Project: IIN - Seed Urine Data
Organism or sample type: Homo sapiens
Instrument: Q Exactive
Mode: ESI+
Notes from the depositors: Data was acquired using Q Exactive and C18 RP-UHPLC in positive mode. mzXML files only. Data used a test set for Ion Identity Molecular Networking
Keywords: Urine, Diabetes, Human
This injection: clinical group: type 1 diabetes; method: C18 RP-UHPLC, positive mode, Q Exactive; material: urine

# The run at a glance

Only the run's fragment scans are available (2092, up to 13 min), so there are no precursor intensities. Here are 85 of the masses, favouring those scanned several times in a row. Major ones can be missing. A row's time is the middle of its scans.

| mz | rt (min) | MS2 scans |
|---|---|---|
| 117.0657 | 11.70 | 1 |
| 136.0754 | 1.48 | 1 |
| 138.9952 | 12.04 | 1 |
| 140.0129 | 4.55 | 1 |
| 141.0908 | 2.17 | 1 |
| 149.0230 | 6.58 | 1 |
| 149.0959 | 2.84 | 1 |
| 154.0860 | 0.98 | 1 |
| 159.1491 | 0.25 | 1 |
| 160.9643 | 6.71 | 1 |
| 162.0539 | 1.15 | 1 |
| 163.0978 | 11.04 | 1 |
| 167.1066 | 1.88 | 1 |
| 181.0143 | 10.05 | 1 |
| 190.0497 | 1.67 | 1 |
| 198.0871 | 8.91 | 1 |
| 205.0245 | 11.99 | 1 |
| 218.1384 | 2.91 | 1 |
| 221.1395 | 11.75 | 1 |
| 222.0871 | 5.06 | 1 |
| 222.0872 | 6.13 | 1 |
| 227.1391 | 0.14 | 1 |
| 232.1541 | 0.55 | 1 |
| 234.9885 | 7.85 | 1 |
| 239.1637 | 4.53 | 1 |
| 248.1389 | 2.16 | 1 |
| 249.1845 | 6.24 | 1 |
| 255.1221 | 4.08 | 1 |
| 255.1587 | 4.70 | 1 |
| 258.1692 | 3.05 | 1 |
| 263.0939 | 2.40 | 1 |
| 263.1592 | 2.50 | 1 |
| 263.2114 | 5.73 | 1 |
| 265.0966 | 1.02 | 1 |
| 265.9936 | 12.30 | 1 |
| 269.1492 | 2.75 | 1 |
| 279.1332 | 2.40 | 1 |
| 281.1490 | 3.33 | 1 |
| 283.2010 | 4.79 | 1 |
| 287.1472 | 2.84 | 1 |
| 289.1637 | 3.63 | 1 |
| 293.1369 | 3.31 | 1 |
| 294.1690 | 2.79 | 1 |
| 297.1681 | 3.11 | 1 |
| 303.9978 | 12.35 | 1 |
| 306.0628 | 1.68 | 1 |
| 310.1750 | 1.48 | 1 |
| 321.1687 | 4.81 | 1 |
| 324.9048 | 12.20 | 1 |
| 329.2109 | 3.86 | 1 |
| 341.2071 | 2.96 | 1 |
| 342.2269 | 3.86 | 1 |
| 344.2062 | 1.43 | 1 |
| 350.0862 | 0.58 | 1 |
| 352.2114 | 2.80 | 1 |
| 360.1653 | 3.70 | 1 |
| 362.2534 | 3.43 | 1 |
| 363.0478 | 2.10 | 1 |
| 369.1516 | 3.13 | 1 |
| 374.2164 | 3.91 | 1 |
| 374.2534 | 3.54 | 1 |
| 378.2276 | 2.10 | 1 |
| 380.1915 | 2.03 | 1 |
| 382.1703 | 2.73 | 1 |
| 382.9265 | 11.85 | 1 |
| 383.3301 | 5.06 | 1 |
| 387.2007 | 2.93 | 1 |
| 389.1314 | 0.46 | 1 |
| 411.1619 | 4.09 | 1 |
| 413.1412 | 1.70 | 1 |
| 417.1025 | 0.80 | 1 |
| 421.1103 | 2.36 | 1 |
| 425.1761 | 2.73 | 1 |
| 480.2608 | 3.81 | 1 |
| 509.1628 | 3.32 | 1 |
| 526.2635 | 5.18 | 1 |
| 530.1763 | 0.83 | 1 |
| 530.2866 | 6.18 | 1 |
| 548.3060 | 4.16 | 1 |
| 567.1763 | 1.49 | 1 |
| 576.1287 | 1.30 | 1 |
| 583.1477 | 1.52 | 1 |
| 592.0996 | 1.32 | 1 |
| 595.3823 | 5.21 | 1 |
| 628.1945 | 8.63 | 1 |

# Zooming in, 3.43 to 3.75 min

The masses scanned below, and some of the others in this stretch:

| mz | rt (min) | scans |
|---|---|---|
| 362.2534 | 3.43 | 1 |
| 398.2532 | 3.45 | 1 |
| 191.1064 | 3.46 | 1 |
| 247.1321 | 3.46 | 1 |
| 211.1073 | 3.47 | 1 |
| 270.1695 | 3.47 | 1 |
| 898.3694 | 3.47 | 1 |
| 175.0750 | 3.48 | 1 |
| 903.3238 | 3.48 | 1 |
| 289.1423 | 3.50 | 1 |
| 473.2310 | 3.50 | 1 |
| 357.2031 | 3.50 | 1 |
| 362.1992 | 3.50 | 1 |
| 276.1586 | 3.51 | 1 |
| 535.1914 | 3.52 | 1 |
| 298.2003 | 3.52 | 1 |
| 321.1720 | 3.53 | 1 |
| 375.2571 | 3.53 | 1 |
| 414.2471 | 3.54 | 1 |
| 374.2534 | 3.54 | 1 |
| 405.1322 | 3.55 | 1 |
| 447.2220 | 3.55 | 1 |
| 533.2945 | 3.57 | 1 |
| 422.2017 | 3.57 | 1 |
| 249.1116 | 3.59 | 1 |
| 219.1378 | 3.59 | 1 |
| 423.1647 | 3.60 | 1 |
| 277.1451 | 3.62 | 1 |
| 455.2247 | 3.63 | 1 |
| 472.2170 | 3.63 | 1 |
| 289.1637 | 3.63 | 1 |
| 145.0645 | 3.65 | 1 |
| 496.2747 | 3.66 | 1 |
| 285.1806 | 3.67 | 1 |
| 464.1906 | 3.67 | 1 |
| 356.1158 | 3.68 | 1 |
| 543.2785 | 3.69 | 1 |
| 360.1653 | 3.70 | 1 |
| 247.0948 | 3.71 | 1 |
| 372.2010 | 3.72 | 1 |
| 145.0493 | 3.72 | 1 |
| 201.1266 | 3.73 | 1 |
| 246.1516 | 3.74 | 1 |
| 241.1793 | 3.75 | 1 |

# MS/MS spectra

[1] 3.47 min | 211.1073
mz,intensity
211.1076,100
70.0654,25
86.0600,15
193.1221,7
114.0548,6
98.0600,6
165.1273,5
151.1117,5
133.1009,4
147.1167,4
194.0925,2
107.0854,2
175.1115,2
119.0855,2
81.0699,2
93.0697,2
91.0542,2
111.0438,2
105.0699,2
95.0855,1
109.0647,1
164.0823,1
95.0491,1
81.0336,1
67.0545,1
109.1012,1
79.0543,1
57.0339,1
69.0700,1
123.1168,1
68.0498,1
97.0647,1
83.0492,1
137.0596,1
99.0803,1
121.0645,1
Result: Assigned product ions: 114.0548 C5H8NO2+, 98.0600 C5H8NO+, 86.0600 C4H8NO+, 70.0654 C4H8N+. Likely formula C10H14N2O3 ([M+H]+, ion C10H15N2O3+). Estimated probability 0.99.
Ranked candidates for C10H14N2O3 [M+H]+:
Cyclic-Pro-hyp, O=C1C2CC(O)CN2C(=O)C2CCCN12, p=0.43
none of these, p=0.57

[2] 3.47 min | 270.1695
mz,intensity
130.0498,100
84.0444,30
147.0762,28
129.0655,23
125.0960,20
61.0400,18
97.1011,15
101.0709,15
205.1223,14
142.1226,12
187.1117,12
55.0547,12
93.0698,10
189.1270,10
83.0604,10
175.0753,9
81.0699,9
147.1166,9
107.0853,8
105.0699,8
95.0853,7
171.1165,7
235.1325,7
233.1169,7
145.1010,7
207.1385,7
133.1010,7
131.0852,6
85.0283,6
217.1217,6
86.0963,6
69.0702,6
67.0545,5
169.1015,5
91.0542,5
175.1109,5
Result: Best ion formula, uncertain: C14H24NO4+. Another ion of the same compound would help confirm this. Estimated probability 0.76.

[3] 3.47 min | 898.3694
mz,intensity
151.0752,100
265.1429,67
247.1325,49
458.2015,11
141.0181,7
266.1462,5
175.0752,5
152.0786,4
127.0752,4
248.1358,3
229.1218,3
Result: Likely formula C21H28O10 ([2M+NH4]+, ion C42H60NO20+). Another ion of the same compound would help confirm this. Estimated probability 0.80.

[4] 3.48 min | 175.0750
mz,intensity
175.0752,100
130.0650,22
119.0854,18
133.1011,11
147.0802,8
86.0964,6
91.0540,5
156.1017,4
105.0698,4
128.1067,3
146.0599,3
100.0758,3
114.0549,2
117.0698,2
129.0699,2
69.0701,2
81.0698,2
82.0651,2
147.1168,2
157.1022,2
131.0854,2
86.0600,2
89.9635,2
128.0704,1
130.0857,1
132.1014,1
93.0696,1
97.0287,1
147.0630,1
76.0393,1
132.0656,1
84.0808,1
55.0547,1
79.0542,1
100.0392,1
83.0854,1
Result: Mass differences fit CO to 147.0802. Small ions: 130.0650 C9H8N+, 119.0854 C9H11+, 105.0698 C8H9+, 91.0540 C7H7+, 86.0964 C5H12N+. Often a marker: 130.0650 (indole methylene), 91.0540 (benzyl or tropylium), 86.0964 (leucine or isoleucine immonium); isomers are possible.

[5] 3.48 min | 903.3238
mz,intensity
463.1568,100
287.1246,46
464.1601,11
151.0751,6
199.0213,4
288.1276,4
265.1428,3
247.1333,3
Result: Comes out with scan 3, and together they fit one molecule, C21H28O10, as [2M+NH4]+ there and [2M+Na]+ here. That would make the ion C42H56NaO20+.

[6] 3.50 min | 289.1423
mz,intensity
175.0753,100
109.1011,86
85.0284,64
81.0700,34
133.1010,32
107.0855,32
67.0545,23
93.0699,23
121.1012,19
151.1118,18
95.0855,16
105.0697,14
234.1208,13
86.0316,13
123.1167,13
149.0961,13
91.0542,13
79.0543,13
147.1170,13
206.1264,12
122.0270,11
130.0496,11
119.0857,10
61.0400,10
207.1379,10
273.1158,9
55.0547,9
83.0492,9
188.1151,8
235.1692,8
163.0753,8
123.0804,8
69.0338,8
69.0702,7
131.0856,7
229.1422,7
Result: Peaks explained: 175.0753 C11H11O2+, 133.1010 C10H13+, 109.1011 C8H13+, 107.0855 C8H11+, 85.0284 C4H5O2+, 81.0700 C6H9+. Best ion formula, uncertain: C17H21O4+. Estimated probability 0.83.

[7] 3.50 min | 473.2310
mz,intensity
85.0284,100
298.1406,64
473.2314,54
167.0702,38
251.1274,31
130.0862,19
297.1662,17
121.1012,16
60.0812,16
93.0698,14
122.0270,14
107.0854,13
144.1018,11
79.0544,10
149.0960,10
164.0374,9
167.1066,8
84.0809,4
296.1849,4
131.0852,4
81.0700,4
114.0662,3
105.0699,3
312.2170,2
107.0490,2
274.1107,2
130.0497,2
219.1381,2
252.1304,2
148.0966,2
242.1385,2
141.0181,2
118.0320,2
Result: Assigned ions: 251.1274 C14H19O4+, 167.0702 C9H11O3+, 130.0862 C6H12NO2+, 85.0284 C4H5O2+. Best ion formula, uncertain: C22H37N2O7S+. Estimated probability 0.78.
Ranked candidates for C22H36N2O7S [M+H]+:
CCC=CCC=CC(CC(=O)OC(CC(=O)[O-])C[N+](C)(C)C)SCC(NC(C)=O)C(=O)O (in silico), p=0.13
none of these, p=0.87

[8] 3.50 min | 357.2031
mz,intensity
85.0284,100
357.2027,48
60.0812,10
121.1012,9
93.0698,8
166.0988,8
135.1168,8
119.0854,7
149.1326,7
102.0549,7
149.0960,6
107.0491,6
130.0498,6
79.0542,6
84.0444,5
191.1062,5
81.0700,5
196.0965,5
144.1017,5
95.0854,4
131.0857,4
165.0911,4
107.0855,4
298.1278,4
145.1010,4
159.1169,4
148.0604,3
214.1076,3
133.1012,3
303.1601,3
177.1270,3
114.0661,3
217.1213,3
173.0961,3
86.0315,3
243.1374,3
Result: Small ions: 135.1168 C10H15+, 121.1012 C9H13+, 93.0698 C7H9+, 85.0284 C4H5O2+, 60.0812 C3H10N+. Often a marker: 85.0284 (the acylcarnitine marker); isomers are possible.

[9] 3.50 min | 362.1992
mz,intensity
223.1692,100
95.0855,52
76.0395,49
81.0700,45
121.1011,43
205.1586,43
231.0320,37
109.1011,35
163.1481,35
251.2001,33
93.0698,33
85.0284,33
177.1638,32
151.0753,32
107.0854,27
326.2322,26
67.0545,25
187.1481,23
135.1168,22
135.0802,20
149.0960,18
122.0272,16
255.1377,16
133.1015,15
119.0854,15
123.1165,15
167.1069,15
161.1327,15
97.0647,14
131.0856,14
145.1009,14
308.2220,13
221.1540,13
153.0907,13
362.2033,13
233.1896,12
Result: Peaks explained: 223.1692 C14H23O2+, 95.0855 C7H11+, 76.0395 C2H6NO2+. Likely formula C17H31NO5S ([M+H]+, ion C17H32NO5S+). Estimated probability 0.88.

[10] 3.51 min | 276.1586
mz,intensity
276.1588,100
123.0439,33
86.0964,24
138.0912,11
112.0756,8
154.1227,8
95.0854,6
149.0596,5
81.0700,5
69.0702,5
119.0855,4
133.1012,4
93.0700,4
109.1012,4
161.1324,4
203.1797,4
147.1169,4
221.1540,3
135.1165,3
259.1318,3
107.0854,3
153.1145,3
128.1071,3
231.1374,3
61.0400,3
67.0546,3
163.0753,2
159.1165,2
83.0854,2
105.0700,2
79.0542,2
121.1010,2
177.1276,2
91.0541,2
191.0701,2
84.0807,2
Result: Assigned ions: 154.1227 C9H16NO+, 138.0912 C8H12NO+, 123.0439 C7H7O2+, 112.0756 C6H10NO+, 95.0854 C7H11+, 86.0964 C5H12N+. Composition C16H22NO3+; not identified further. Estimated probability 1.00.

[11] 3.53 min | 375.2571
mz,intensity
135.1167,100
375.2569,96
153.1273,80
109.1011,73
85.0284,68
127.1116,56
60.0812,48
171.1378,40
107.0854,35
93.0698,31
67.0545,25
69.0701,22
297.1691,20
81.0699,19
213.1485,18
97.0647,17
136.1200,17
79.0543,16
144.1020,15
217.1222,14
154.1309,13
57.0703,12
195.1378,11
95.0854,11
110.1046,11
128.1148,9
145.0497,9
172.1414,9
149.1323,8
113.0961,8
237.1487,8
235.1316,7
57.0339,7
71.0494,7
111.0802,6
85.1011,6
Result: Likely formula C19H35NO6 ([M+H]+, ion C19H36NO6+). What was isolated is the M+1 isotope of that ion. Estimated probability 0.86.

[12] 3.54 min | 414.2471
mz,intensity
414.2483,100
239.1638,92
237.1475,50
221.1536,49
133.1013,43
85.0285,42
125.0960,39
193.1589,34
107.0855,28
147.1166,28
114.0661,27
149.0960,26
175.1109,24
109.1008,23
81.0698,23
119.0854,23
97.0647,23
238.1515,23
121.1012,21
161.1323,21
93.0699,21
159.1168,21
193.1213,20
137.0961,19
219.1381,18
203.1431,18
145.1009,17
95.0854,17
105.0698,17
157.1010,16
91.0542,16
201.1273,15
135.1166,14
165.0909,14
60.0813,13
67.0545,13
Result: Assigned product ions: 239.1638 C14H23O3+, 237.1475 C14H21O3+, 221.1536 C14H21O2+. Composition C21H36NO7+; not identified further. Estimated probability 0.93.

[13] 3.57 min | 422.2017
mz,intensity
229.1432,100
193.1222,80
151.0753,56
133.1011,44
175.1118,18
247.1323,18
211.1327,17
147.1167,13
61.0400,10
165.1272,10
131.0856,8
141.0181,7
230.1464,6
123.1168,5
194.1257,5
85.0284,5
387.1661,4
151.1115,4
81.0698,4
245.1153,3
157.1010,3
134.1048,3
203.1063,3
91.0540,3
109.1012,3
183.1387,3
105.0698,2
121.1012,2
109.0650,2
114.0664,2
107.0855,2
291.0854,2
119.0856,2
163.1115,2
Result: Likely formula C18H28O10 ([M+NH4]+, ion C18H32NO10+). Estimated probability 0.97.

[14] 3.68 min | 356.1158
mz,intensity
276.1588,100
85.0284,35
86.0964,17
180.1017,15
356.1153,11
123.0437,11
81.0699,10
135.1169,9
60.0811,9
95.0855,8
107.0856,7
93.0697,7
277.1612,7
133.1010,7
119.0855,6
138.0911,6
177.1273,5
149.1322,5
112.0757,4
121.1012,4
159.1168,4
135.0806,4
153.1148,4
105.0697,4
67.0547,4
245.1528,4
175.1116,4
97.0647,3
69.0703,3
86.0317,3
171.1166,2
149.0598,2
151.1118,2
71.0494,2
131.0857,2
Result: Fragment formulas: 276.1588 C16H22NO3+, 180.1017 C10H14NO2+, 86.0964 C5H12N+, 85.0284 C4H5O2+. Likely formula C16H21NO6S ([M+H]+, ion C16H22NO6S+). Estimated probability 0.96.

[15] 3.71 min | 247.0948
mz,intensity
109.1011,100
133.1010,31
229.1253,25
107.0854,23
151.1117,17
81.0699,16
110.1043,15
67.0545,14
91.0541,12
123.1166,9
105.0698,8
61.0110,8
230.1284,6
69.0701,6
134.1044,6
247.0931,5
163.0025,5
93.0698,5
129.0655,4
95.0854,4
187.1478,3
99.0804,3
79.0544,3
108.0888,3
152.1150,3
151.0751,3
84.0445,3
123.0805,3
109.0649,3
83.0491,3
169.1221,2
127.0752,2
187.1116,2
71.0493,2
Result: Small ions: 151.1117 C10H15O+, 133.1010 C10H13+, 109.1011 C8H13+, 107.0854 C8H11+, 81.0699 C6H9+.

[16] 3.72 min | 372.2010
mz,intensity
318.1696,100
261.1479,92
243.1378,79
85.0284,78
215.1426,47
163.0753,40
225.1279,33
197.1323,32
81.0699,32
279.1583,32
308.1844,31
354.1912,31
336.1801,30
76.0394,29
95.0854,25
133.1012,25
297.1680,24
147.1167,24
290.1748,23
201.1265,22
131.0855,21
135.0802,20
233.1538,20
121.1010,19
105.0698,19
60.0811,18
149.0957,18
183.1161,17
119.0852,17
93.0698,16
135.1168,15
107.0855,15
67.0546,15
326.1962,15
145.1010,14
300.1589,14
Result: Assigned product ions: 318.1696 C18H24NO4+, 261.1479 C16H21O3+, 243.1378 C16H19O2+, 85.0284 C4H5O2+. Composition C18H30NO7+; not identified further. Estimated probability 0.99.

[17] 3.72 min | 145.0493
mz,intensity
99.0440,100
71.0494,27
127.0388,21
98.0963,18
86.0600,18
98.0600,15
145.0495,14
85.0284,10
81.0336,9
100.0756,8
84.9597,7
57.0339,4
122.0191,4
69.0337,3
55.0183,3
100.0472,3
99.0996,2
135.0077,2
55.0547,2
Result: Assigned ions: 127.0388 C6H7O3+, 99.0440 C5H7O2+, 85.0284 C4H5O2+, 81.0336 C5H5O+, 71.0494 C4H7O+. Composition C6H9O4+; not identified further. May be an in-source fragment. Estimated probability 1.00.

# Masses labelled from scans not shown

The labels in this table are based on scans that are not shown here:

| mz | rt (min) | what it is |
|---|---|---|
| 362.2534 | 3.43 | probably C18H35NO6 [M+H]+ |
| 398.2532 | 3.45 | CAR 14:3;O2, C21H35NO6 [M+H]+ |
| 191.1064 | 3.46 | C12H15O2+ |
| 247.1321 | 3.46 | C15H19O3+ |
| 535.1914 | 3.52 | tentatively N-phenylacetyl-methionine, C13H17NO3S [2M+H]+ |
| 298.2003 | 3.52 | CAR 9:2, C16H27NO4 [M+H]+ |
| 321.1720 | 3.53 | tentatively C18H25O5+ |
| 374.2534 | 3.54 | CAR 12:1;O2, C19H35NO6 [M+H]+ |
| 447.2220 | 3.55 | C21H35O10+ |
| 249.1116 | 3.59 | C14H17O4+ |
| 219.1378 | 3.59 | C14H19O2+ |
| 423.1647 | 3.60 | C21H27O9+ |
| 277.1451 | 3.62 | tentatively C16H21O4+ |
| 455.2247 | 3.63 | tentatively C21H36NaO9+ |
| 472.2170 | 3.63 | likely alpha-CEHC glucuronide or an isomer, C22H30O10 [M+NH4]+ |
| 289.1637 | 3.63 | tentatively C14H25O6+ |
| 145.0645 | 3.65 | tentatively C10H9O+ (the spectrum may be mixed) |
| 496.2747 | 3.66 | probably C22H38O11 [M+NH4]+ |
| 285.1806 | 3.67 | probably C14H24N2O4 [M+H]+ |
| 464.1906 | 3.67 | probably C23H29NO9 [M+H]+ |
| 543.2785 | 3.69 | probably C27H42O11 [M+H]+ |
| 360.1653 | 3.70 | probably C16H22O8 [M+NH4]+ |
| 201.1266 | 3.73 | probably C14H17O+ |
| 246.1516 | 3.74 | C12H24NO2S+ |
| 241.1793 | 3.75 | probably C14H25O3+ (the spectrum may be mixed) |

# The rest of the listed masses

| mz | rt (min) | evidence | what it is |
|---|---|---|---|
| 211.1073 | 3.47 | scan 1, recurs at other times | probably C10H14N2O3 [M+H]+ (perhaps background, or a peak's tail) |
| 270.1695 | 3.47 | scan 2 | tentatively C14H24NO4+ |
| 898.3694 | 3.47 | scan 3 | probably C21H28O10 [2M+NH4]+ |
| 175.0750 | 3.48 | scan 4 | unlabelled |
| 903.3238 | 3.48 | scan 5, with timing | probably [2M+Na]+ of the molecule that gives 898.3694 (C21H28O10) |
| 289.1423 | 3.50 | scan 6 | tentatively C17H21O4+ |
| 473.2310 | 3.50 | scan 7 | tentatively C22H37N2O7S+ |
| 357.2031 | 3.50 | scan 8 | unlabelled |
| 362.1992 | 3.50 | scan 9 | probably C17H31NO5S [M+H]+ |
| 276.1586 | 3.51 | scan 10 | C16H22NO3+ |
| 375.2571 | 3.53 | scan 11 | perhaps an isotope peak of C19H36NO6+ |
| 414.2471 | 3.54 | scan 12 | C21H36NO7+ |
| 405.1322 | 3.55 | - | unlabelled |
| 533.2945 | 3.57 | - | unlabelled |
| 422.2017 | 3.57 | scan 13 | probably C18H28O10 [M+NH4]+ |
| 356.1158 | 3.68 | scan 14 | probably C16H21NO6S [M+H]+ |
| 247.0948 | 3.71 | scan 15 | unlabelled |
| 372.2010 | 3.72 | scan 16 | C18H30NO7+ |
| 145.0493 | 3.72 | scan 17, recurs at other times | C6H9O4+ (perhaps background, or a peak's tail) |

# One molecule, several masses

- At 3.47 min, 2 masses probably come from one molecule, C21H28O10: 898.3694 [2M+NH4]+ and 903.3238 [2M+Na]+.